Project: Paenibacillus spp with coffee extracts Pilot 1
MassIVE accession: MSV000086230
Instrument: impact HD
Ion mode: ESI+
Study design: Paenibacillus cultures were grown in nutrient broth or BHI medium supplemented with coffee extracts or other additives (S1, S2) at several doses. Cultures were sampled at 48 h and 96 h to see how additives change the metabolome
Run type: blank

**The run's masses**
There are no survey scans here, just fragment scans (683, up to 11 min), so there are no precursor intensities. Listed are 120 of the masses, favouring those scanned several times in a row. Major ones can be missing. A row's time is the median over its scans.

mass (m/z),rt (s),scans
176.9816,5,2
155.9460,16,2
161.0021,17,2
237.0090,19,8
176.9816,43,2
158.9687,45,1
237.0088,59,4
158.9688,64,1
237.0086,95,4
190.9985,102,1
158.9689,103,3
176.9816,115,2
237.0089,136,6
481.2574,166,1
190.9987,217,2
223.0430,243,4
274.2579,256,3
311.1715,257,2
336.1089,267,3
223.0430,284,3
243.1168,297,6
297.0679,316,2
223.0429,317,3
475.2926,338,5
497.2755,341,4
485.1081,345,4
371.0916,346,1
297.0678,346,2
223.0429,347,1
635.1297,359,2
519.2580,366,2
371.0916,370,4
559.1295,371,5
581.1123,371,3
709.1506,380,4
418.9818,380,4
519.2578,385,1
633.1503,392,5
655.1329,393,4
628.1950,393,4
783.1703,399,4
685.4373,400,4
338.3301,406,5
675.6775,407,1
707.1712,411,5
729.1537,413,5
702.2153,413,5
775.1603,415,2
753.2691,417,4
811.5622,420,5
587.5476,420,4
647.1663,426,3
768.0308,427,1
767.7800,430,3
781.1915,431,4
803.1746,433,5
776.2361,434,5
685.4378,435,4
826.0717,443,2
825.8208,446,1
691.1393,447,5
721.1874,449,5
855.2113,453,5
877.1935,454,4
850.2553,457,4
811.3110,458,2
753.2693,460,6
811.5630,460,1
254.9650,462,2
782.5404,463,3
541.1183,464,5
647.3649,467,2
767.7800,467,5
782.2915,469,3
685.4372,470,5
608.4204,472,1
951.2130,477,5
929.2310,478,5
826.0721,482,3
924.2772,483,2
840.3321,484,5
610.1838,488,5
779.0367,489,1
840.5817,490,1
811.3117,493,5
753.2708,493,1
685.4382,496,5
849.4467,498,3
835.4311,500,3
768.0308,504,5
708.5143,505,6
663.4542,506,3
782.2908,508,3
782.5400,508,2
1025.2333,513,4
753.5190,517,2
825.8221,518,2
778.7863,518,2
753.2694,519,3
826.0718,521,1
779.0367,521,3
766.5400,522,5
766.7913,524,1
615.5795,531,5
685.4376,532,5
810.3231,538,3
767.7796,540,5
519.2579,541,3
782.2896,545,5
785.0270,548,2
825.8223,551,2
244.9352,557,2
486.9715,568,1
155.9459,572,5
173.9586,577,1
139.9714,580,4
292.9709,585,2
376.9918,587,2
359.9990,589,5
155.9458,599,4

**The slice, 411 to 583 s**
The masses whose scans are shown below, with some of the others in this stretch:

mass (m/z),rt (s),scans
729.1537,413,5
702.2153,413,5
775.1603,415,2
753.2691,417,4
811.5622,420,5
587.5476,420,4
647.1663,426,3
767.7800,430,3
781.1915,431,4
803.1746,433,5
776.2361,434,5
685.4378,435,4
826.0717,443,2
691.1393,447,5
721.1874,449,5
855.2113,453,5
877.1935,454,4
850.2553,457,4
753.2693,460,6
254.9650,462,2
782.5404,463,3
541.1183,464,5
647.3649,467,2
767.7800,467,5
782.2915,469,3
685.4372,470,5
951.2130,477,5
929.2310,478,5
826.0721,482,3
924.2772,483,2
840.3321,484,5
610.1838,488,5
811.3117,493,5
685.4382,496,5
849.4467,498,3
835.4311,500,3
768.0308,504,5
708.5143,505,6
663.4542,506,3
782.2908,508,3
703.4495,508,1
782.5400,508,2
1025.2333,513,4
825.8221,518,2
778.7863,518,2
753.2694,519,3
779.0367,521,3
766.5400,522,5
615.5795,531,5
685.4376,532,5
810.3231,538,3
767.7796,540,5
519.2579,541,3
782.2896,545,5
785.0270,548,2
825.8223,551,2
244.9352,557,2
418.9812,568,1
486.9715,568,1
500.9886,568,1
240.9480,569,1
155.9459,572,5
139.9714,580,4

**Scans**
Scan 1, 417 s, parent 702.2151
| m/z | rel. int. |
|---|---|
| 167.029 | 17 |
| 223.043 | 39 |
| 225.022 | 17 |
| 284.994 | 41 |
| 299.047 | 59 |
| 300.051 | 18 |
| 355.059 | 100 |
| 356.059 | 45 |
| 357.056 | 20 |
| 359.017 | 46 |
Formula candidates: C32H36N3O15+ 0.10.

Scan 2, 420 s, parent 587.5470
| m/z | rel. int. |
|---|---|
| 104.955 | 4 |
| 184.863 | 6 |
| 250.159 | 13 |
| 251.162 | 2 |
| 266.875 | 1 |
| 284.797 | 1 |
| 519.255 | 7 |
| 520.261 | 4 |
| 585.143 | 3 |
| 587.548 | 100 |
Likely inorganic or metal-containing ion. A better scan would help confirm this. (p = 0.78)

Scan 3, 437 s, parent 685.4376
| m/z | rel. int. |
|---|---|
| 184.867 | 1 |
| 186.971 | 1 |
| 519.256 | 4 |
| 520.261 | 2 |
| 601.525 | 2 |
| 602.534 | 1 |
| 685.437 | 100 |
Ion formula probably C42H63NaO4P+. This ion alone may not settle the call.

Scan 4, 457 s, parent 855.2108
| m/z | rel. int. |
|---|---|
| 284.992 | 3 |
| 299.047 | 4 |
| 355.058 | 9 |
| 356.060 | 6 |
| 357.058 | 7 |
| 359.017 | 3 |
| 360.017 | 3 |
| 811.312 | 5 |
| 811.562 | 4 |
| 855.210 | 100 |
Ion formula probably C42H40NaO18+. A better scan would help confirm this. (p = 0.78).
Peaks: m/z 855.210 C42H40NaO18+ (precursor) | m/z 357.058 C16H14NaO8+ | m/z 355.058 C20H12NaO5+

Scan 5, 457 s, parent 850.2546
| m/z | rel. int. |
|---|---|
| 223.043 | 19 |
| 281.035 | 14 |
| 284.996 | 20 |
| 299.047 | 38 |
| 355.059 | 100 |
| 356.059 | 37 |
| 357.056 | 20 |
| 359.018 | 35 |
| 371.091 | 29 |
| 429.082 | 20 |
Ion formula probably C42H44NO18+. This ion alone may not settle the call. (p = 0.77).
Peaks: m/z 429.082 C21H17O10+ | m/z 371.091 C23H15O5+ | m/z 356.059 C11H16O13+• | m/z 284.996 C6H7NO12+•

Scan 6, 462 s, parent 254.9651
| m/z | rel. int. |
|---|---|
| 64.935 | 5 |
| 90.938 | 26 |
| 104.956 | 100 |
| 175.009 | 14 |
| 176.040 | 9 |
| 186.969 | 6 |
Likely inorganic or metal-containing ion. (p = 0.80)

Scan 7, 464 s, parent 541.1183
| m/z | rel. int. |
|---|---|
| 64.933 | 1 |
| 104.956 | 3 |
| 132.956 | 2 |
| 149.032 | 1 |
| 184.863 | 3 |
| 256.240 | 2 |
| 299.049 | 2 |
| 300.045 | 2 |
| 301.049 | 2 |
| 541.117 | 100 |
Likely inorganic or metal-containing ion. A better scan would help confirm this. (p = 0.78)

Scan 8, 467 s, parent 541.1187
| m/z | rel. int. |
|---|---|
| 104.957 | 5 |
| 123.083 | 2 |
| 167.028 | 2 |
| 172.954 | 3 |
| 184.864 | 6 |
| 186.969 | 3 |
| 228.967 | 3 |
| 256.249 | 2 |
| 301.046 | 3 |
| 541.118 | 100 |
Likely inorganic or metal-containing ion. A better scan would help confirm this. (p = 0.78)

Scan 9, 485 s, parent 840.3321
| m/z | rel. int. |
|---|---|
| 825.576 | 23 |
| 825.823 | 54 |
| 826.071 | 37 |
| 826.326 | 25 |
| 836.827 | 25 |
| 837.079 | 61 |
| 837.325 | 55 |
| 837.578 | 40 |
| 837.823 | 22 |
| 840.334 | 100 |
Not annotated.

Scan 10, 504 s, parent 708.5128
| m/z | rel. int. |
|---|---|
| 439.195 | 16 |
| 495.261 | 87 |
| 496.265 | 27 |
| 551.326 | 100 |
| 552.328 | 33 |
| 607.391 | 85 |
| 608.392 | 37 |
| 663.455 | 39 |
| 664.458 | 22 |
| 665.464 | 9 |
Formula candidates: C37H76NO7P2+ 0.12. Losses from the precursor: C2H7N to 663.455.

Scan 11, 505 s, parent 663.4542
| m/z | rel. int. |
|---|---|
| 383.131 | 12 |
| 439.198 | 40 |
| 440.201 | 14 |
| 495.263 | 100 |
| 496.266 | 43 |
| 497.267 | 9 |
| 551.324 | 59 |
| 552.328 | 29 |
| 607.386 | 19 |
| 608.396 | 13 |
Ion formula probably C42H64O4P+. The call may need more than this one scan.

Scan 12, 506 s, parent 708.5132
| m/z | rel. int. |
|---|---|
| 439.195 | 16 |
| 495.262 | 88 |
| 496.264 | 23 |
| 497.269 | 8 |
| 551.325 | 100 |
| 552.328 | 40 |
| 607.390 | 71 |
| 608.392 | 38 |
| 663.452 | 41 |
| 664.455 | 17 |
Formula candidates: C37H76NO7P2+ 0.08. Losses from the precursor: C2H7N to 663.452.

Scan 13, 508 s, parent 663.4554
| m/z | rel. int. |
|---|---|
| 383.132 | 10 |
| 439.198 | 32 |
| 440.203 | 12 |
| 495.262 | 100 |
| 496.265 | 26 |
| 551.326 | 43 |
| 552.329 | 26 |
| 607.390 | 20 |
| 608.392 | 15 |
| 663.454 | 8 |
Ion formula probably C42H64O4P+. The call may need more than this one scan.

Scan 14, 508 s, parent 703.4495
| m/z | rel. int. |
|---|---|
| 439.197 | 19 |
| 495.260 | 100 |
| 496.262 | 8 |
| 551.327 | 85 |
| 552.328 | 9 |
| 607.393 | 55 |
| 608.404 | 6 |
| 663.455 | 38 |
Ion formula probably C42H65NaO5P+. (p = 0.87).
Peaks: m/z 663.455 C42H64O4P+ loss of HNaO | m/z 607.393 C38H56O4P+ loss of C4H9NaO

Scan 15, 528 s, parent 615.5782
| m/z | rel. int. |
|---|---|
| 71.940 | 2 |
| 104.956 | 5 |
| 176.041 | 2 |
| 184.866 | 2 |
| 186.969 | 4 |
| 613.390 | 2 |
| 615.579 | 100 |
Likely inorganic or metal-containing ion. (p = 0.65)

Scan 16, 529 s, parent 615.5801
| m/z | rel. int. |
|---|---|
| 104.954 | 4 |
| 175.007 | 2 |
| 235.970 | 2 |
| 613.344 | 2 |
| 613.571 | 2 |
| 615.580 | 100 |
Likely inorganic or metal-containing ion. (p = 0.65)

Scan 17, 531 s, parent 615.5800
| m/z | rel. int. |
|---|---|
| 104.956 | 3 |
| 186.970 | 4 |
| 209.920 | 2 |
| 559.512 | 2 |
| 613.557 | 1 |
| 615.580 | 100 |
Likely inorganic or metal-containing ion. (p = 0.65)

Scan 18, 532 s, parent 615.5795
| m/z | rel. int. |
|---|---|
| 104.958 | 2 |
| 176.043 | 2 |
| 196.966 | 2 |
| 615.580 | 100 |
Likely inorganic or metal-containing ion. A better scan would help confirm this. (p = 0.78)

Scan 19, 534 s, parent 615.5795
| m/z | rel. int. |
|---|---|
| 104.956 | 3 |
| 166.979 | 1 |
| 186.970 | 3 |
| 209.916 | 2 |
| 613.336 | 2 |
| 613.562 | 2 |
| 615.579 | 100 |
Likely inorganic or metal-containing ion. (p = 0.80)

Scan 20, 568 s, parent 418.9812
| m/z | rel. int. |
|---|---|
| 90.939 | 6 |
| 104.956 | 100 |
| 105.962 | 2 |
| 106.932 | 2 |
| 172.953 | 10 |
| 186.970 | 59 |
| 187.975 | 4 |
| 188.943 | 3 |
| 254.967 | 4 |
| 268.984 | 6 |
Likely inorganic or metal-containing ion. (p = 0.80)

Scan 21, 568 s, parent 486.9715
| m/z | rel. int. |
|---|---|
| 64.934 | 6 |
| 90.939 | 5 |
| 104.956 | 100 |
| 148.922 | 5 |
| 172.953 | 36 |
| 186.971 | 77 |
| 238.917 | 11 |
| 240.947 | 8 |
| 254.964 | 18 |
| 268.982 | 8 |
Likely inorganic or metal-containing ion. (p = 0.80)

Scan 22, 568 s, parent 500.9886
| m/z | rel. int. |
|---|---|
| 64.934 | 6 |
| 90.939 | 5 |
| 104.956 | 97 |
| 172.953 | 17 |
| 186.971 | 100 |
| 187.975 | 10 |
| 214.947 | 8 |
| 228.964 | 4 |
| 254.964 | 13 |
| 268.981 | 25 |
Likely inorganic or metal-containing ion. (p = 0.80)

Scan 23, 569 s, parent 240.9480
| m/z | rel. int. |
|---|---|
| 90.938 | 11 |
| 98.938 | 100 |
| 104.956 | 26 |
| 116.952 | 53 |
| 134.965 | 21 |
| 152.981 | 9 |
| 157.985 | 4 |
Likely inorganic or metal-containing ion. (p = 0.80)

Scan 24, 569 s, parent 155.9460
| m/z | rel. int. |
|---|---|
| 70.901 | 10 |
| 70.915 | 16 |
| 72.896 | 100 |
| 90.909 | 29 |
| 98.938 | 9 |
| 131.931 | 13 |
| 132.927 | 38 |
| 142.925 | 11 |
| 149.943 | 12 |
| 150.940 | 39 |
Likely inorganic or metal-containing ion. (p = 0.80)

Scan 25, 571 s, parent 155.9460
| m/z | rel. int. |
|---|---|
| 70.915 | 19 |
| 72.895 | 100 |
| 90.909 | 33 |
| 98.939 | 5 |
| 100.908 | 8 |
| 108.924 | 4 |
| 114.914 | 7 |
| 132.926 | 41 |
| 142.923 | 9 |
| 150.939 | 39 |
Likely inorganic or metal-containing ion. (p = 0.80)

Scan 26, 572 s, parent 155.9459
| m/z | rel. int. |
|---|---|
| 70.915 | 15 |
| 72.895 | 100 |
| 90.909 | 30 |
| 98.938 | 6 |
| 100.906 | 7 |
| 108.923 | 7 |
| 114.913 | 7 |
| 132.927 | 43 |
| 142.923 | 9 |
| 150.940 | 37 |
Likely inorganic or metal-containing ion. (p = 0.80)

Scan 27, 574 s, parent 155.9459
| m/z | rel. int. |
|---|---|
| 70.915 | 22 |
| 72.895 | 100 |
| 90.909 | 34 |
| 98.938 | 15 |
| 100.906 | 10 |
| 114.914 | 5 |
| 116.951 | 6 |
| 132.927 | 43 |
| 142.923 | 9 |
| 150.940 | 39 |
Likely inorganic or metal-containing ion. (p = 0.80)

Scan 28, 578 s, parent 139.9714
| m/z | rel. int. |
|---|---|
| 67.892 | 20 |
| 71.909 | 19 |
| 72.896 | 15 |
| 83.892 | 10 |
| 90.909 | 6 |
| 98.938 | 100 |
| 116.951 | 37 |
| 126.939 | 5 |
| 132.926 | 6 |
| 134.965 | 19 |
Likely inorganic or metal-containing ion. (p = 0.80)

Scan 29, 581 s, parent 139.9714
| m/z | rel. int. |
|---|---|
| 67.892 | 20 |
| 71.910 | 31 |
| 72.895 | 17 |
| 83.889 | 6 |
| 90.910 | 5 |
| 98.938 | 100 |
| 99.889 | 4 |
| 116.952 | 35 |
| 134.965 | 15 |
Likely inorganic or metal-containing ion. (p = 0.80)

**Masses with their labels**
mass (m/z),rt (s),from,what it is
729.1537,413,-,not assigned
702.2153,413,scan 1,not assigned
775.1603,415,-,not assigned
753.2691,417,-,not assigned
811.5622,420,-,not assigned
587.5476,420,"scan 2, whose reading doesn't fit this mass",not assigned
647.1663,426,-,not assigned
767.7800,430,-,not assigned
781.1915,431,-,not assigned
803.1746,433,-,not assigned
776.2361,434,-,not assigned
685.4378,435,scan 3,tentatively C42H63NaO4P+
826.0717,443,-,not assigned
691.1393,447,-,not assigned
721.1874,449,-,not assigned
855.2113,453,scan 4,tentatively C42H40NaO18+
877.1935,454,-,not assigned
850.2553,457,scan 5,tentatively C42H44NO18+
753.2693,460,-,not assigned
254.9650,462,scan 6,probably an inorganic or metal-containing ion
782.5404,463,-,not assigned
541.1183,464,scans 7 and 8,probably an inorganic or metal-containing ion
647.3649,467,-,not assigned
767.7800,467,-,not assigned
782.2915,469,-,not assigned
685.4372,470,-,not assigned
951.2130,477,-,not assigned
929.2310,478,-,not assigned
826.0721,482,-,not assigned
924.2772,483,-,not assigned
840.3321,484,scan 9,not assigned
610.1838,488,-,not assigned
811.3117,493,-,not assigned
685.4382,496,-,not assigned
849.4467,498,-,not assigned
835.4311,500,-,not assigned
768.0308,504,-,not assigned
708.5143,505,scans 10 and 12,not assigned
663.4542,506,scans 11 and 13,tentatively C42H64O4P+
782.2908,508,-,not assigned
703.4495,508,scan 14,tentatively C42H65NaO5P+
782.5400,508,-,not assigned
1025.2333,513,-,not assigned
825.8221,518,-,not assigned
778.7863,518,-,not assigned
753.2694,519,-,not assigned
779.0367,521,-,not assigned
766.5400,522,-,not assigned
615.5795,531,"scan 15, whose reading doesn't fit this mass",not assigned
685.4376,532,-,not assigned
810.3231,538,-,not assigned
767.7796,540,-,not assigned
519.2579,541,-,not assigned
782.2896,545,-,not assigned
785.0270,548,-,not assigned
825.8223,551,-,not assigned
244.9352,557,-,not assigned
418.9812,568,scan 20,probably an inorganic or metal-containing ion
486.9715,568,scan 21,probably an inorganic or metal-containing ion
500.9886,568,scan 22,probably an inorganic or metal-containing ion
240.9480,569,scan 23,probably an inorganic or metal-containing ion
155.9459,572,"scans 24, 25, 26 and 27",probably an inorganic or metal-containing ion
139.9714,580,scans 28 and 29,probably an inorganic or metal-containing ion